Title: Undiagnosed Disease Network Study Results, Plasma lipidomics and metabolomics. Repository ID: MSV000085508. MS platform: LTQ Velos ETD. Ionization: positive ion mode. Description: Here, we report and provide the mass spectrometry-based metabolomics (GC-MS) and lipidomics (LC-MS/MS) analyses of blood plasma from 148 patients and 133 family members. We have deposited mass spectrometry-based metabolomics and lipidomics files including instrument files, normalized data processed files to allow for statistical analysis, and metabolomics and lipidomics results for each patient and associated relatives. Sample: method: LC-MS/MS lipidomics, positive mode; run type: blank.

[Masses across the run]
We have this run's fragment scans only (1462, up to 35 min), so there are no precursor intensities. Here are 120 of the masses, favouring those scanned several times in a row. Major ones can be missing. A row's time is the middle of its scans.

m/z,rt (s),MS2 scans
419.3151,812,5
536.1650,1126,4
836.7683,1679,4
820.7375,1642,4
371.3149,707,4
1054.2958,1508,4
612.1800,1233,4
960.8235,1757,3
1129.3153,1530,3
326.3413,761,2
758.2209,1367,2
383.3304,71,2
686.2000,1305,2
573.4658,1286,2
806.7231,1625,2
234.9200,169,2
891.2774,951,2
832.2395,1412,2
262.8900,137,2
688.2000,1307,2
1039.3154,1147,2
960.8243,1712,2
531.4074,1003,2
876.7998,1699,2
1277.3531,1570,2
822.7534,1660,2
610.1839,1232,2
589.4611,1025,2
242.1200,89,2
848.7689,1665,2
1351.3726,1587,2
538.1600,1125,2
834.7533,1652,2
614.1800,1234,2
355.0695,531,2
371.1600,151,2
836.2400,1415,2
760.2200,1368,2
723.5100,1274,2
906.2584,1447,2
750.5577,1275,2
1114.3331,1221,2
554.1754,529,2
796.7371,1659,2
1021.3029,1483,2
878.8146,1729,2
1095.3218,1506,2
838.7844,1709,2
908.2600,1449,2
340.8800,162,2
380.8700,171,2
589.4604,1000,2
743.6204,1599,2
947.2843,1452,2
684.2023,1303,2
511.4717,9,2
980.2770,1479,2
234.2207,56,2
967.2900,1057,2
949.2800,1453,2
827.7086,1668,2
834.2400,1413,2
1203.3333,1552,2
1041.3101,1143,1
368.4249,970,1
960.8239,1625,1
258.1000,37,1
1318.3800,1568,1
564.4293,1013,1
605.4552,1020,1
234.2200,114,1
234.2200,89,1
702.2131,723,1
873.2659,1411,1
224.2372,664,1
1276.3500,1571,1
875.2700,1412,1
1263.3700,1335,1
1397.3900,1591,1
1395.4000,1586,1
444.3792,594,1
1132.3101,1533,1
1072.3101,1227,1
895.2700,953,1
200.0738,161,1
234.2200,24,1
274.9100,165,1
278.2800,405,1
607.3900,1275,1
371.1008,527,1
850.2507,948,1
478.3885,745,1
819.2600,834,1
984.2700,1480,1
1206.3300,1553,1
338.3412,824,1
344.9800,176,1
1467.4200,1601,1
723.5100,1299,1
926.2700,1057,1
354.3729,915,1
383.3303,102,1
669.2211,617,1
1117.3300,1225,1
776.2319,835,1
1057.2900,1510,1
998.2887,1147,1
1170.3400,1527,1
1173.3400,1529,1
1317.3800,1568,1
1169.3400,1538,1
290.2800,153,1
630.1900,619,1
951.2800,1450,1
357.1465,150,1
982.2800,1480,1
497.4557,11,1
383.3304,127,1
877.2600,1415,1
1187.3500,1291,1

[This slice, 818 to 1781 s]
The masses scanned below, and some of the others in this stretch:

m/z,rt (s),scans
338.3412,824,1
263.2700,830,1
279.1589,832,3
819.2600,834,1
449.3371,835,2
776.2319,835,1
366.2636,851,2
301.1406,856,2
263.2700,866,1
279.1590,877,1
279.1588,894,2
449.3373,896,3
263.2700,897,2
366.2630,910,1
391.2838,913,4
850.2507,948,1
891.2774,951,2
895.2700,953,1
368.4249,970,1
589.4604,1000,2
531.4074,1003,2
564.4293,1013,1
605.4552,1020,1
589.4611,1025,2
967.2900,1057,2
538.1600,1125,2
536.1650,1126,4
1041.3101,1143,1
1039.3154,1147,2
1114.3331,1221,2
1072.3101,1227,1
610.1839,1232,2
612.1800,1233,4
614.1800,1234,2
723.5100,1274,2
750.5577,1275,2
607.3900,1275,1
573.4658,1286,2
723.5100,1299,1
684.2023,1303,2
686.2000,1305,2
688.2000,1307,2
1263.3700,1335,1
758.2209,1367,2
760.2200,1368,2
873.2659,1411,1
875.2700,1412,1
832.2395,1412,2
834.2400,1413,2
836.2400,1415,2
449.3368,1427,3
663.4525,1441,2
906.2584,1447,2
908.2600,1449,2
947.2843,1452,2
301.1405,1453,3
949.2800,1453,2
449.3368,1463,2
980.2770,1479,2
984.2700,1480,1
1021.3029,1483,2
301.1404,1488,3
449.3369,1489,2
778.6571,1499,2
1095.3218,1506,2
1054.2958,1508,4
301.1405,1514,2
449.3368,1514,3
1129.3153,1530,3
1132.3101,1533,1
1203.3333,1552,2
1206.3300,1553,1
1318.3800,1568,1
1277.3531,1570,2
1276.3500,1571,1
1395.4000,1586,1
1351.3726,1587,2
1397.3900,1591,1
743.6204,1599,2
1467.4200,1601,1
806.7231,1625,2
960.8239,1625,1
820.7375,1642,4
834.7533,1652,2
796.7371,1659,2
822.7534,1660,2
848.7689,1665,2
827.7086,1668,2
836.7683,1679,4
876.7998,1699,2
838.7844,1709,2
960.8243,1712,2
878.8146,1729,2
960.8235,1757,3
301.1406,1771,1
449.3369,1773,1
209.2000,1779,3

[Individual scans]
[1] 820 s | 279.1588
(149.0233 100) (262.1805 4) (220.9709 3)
C16H23O4+; most likely C16H22O4 as [M+H]+. No structure assigned. Confidence 0.97.
Annotated peaks: 149.0233: C8H5O3+

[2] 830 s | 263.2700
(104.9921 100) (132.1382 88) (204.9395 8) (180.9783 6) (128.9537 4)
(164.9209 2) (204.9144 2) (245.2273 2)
Best ion formula, uncertain: C14H35N2O2+. This scan alone may not settle the call. Some main peaks are unassigned, so the spectrum may be mixed.

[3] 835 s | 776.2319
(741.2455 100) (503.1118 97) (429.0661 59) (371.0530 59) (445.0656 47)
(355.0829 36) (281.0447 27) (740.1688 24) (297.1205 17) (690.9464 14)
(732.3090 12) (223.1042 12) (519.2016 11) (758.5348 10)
Reads as siloxane background ion. This scan alone may not settle the call. Confidence 0.93.

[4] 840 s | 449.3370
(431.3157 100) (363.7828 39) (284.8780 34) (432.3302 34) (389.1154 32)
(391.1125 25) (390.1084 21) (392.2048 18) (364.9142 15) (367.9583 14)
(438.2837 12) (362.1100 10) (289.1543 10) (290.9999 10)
Best ion formula, uncertain: C26H45N2O4+. This scan alone may not settle the call. Some main peaks are unassigned, so the spectrum may be mixed.

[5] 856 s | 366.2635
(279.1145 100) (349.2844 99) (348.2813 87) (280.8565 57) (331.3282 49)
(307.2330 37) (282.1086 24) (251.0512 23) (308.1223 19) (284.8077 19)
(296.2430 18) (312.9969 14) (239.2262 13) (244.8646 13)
Best ion formula, uncertain: C21H36NO4+. Some main peaks are unassigned, so the spectrum may be mixed.

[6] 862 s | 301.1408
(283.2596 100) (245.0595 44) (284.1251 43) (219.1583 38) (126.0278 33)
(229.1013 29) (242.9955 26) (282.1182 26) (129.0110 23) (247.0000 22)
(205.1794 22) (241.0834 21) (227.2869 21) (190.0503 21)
Best ion formula, uncertain: C16H22NaO4+. This scan alone may not settle the call. Some main peaks are unassigned, so the spectrum may be mixed.

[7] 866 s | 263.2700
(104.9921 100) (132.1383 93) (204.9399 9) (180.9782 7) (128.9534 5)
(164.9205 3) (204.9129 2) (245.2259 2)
Best ion formula, uncertain: C14H35N2O2+. This scan alone may not settle the call.

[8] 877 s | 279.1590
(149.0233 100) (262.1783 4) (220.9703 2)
C16H23O4+; most likely C16H22O4 as [M+H]+. No structure assigned. Confidence 0.98.
Annotated peaks: 149.0233: C8H5O3+

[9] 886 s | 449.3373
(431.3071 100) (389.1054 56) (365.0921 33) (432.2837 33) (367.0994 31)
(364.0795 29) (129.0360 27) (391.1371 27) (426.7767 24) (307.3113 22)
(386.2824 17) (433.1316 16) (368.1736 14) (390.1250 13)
Best ion formula, uncertain: C26H45N2O4+. Some main peaks are unassigned, so the spectrum may be mixed.

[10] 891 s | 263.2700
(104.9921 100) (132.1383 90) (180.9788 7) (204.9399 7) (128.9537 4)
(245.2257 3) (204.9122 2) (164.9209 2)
Best ion formula, uncertain: C14H35N2O2+. This scan alone may not settle the call.

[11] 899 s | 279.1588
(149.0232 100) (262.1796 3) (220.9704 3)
C16H23O4+; most likely C16H22O4 as [M+H]+. No structure assigned. Confidence 0.97.
Annotated peaks: 149.0232: C8H5O3+

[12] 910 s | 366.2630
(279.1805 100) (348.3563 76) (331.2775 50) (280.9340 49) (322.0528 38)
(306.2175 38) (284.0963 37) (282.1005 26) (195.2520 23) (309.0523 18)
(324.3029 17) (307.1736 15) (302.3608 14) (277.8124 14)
Best ion formula, uncertain: C21H36NO4+. Some main peaks are unassigned, so the spectrum may be mixed.

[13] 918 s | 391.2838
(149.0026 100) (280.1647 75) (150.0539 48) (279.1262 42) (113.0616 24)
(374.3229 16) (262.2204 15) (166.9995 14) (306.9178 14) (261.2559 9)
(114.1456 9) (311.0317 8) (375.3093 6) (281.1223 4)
Best ion formula, uncertain: C24H39O4+. Some main peaks are unassigned, so the spectrum may be mixed.

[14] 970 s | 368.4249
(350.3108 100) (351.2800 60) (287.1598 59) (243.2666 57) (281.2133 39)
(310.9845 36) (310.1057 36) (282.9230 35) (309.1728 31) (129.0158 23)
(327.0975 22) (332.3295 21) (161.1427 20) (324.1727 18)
Best ion formula, uncertain: C25H54N+.

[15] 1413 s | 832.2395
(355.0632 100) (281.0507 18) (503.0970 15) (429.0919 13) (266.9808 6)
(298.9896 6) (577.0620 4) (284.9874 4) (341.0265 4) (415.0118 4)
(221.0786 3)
Reads as siloxane background ion. This scan alone may not settle the call. Confidence 0.93.

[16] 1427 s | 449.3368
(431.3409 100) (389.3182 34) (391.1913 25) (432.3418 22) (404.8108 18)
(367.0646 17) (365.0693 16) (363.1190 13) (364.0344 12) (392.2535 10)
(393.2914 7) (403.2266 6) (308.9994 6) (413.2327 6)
Best ion formula, uncertain: C26H45N2O4+. Some main peaks are unassigned, so the spectrum may be mixed.

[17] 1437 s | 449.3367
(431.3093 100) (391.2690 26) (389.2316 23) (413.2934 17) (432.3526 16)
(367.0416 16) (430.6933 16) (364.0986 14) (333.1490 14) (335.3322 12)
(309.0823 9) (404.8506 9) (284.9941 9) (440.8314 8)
Best ion formula, uncertain: C26H45N2O4+. This scan alone may not settle the call. Some main peaks are unassigned, so the spectrum may be mixed.

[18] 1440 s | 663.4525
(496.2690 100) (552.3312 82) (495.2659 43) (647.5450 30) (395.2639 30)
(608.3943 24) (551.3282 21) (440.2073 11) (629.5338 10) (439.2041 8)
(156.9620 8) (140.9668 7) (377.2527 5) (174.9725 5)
[M+H]+ of C42H63O4P, probably Tris(2,4-di-tert-butylphenyl)phosphate, CC(C)(C)c1ccc(OP(=O)(Oc2ccc(C(C)(C)C)cc2C(C)(C)C)Oc2ccc(C(C)(C)C)cc2C(C)(C)C)c(C(C)(C)C)c1.

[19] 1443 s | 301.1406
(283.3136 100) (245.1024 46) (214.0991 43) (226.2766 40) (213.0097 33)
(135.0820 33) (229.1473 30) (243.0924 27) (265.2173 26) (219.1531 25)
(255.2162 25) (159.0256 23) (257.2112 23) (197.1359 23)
Composition C16H22NaO4+; not identified further. Another ion of the same compound would help confirm this. Some main peaks are unassigned, so the spectrum may be mixed.

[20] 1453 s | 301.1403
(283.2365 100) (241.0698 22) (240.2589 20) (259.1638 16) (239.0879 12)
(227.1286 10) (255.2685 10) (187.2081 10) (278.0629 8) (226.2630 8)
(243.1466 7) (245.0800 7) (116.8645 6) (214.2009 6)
Composition C16H22NaO4+; not identified further. Another ion of the same compound would help confirm this. Some main peaks are unassigned, so the spectrum may be mixed.

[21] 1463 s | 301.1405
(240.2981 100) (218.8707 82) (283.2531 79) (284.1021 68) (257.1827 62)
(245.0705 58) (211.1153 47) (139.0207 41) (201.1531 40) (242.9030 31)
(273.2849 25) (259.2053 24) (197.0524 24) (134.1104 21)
Composition C16H22NaO4+; not identified further. Another ion of the same compound would help confirm this. Some main peaks are unassigned, so the spectrum may be mixed.

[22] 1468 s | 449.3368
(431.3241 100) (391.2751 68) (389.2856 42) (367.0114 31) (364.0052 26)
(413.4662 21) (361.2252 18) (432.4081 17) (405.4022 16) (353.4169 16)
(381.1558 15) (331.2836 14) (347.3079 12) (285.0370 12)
Best ion formula, uncertain: C26H45N2O4+.

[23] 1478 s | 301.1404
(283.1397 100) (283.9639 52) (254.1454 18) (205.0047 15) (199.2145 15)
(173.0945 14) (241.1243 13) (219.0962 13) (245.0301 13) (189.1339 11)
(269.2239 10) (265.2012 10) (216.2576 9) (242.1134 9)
Best ion formula, uncertain: C16H22NaO4+. Some main peaks are unassigned, so the spectrum may be mixed.

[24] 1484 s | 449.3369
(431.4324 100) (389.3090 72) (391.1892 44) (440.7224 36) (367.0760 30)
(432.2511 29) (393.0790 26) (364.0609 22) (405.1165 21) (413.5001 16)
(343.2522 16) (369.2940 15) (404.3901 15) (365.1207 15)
Best ion formula, uncertain: C26H45N2O4+. Some main peaks are unassigned, so the spectrum may be mixed.

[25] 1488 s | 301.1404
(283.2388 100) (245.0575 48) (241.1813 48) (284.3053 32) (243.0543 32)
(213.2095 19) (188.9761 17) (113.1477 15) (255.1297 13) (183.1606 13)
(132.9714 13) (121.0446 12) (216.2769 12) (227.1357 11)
Composition C16H22NaO4+; not identified further. Another ion of the same compound would help confirm this. Some main peaks are unassigned, so the spectrum may be mixed.

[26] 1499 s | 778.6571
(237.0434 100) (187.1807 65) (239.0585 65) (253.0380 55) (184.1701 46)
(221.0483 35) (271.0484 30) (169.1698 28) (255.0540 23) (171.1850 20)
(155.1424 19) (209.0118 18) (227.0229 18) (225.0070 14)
Small ions: 171.1850 C10H23N2+, 169.1698 C10H21N2+. Formula: undetermined. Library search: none.

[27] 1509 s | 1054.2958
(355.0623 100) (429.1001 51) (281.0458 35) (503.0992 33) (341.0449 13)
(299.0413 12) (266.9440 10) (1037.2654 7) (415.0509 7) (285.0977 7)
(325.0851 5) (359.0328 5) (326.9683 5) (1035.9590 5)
Reads as siloxane background ion. This scan alone may not settle the call. Confidence 0.93.

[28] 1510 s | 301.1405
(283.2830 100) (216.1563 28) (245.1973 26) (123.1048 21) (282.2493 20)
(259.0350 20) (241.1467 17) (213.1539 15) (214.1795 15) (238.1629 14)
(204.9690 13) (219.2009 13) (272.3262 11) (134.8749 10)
Composition C16H22NaO4+; not identified further. Another ion of the same compound would help confirm this. Some main peaks are unassigned, so the spectrum may be mixed.

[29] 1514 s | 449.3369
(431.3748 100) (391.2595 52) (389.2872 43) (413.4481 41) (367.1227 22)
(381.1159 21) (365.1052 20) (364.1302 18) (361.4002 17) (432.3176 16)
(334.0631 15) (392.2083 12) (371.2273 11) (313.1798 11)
Best ion formula, uncertain: C26H45N2O4+. This scan alone may not settle the call. Some main peaks are unassigned, so the spectrum may be mixed.

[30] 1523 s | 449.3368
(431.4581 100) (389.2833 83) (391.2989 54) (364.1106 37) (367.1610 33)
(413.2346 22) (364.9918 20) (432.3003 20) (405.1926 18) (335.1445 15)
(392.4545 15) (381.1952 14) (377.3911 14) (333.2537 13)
Best ion formula, uncertain: C26H45N2O4+. Some main peaks are unassigned, so the spectrum may be mixed.

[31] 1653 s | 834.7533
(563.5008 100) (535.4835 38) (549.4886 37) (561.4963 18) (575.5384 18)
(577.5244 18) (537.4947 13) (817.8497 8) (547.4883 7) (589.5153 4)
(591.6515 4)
C52H100NO6+; most likely C52H96O6 as [M+NH4]+. No structure assigned. Confidence 0.94. Class: Glycerolipids.
Annotated peaks: 589.5153: C38H69O4+; 575.5384: C38H71O3+; 563.5008: C36H67O4+; 549.4886: C35H65O4+

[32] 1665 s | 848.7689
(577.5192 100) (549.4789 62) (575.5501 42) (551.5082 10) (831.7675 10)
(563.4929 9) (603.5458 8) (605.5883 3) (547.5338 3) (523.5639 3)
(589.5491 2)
Composition C53H102NO6+; not identified further. Confidence 1.00.
Annotated peaks: 577.5192: C37H69O4+; 549.4789: C34H63NO4+•

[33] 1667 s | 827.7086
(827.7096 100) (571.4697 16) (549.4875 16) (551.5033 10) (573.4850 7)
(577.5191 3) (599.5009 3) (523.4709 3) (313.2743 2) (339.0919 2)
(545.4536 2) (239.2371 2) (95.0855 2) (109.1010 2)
C51H96NaO6+; most likely C51H96O6 as [M+Na]+. No structure assigned. Confidence 0.83. Class: Glycerolipids.
Annotated peaks: 827.7096: C51H96NaO6+ precursor; 599.5009: C37H68NaO4+; 571.4697: C35H64NaO4+; 313.2743: C19H37O3+; 239.2371: C16H31O+; 109.1010: C8H13+; 95.0855: C7H11+

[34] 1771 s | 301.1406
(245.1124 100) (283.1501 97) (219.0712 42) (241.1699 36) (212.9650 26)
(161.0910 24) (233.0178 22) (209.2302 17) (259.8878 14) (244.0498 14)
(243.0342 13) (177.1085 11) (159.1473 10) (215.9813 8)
Best ion formula, uncertain: C16H22NaO4+. This scan alone may not settle the call. Some main peaks are unassigned, so the spectrum may be mixed.

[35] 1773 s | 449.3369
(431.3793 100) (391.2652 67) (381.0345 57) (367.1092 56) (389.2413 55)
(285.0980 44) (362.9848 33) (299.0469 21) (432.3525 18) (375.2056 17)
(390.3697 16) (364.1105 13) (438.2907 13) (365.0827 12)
Best ion formula, uncertain: C26H45N2O4+. This scan alone may not settle the call. Some main peaks are unassigned, so the spectrum may be mixed.

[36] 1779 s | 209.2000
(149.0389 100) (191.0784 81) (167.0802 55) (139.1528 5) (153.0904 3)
Best ion formula, uncertain: C13H25N2+. This scan alone may not settle the call. Some main peaks are unassigned, so the spectrum may be mixed.

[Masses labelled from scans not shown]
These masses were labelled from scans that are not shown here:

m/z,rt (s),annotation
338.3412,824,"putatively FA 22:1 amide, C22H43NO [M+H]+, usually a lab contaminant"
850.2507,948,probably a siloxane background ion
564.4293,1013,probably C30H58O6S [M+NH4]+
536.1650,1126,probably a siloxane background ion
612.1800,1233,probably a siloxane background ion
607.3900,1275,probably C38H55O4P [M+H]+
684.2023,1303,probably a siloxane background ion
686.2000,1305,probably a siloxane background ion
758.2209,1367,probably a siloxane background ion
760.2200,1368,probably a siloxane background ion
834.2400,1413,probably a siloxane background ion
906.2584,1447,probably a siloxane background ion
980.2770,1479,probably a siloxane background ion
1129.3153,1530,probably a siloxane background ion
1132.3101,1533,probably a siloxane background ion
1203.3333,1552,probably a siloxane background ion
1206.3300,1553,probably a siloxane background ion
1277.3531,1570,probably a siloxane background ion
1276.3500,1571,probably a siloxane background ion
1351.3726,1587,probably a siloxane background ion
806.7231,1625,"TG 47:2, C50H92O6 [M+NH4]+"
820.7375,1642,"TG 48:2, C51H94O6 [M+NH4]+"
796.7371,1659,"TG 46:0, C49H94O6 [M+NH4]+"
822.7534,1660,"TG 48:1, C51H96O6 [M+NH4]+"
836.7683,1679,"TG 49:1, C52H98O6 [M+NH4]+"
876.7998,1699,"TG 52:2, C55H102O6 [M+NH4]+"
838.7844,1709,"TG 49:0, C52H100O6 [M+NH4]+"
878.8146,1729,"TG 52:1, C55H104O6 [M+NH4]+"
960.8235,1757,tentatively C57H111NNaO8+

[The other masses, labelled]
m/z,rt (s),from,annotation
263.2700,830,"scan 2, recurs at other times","tentatively C14H35N2O2+ (the spectrum may be mixed) (perhaps background, or a peak's tail)"
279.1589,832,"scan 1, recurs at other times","probably C16H22O4 [M+H]+ (perhaps background, or a peak's tail)"
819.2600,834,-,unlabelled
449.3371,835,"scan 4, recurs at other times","tentatively C26H45N2O4+ (the spectrum may be mixed) (perhaps background, or a peak's tail)"
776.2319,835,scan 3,probably a siloxane background ion
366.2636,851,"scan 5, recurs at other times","tentatively C21H36NO4+ (the spectrum may be mixed) (perhaps background, or a peak's tail)"
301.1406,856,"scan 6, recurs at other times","tentatively C16H22NaO4+ (the spectrum may be mixed) (perhaps background, or a peak's tail)"
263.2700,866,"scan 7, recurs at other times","tentatively C14H35N2O2+ (perhaps background, or a peak's tail)"
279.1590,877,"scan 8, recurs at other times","probably C16H22O4 [M+H]+ (perhaps background, or a peak's tail)"
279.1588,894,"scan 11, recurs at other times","probably C16H22O4 [M+H]+ (perhaps background, or a peak's tail)"
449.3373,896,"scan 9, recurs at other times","tentatively C26H45N2O4+ (the spectrum may be mixed) (perhaps background, or a peak's tail)"
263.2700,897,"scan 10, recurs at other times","tentatively C14H35N2O2+ (perhaps background, or a peak's tail)"
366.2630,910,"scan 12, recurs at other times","tentatively C21H36NO4+ (the spectrum may be mixed) (perhaps background, or a peak's tail)"
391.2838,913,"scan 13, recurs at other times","tentatively C24H39O4+ (the spectrum may be mixed) (perhaps background, or a peak's tail)"
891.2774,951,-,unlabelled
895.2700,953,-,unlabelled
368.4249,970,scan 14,tentatively C25H54N+
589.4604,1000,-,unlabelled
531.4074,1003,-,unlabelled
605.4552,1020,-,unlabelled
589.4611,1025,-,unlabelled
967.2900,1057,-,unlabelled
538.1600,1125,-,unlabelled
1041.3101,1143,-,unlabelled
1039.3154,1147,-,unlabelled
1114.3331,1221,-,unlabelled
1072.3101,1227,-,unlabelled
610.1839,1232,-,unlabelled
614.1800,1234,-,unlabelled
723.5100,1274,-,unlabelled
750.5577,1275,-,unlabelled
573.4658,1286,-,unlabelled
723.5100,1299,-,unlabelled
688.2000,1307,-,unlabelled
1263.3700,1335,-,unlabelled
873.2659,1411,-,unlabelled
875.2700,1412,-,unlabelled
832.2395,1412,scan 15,probably a siloxane background ion
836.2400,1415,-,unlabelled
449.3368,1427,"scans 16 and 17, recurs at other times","tentatively C26H45N2O4+ (the spectrum may be mixed) (perhaps background, or a peak's tail)"
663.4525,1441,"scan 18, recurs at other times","likely Tris(2,4-di-tert-butylphenyl)phosphate, C42H63O4P [M+H]+, usually a lab contaminant (perhaps background, or a peak's tail)"
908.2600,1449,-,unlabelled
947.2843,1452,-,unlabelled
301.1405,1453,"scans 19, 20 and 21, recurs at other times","probably C16H22NaO4+ (the spectrum may be mixed) (perhaps background, or a peak's tail)"
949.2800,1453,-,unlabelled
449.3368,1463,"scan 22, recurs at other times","tentatively C26H45N2O4+ (perhaps background, or a peak's tail)"
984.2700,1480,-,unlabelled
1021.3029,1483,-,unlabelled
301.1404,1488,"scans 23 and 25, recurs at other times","tentatively C16H22NaO4+ (the spectrum may be mixed) (perhaps background, or a peak's tail)"
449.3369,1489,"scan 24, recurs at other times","tentatively C26H45N2O4+ (the spectrum may be mixed) (perhaps background, or a peak's tail)"
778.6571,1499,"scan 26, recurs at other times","unlabelled (perhaps background, or a peak's tail)"
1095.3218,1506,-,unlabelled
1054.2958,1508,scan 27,probably a siloxane background ion
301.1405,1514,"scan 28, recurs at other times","probably C16H22NaO4+ (the spectrum may be mixed) (perhaps background, or a peak's tail)"
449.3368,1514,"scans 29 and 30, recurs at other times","tentatively C26H45N2O4+ (the spectrum may be mixed) (perhaps background, or a peak's tail)"
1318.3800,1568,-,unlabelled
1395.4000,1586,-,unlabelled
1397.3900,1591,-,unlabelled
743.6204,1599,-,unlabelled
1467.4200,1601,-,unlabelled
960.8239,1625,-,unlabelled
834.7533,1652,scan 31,probably C52H96O6 [M+NH4]+
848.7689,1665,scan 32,C53H102NO6+
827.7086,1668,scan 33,probably C51H96O6 [M+Na]+
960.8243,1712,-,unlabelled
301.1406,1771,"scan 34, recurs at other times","tentatively C16H22NaO4+ (the spectrum may be mixed) (perhaps background, or a peak's tail)"
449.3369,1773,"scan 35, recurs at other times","tentatively C26H45N2O4+ (the spectrum may be mixed) (perhaps background, or a peak's tail)"
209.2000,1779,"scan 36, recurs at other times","tentatively C13H25N2+ (the spectrum may be mixed) (perhaps background, or a peak's tail)"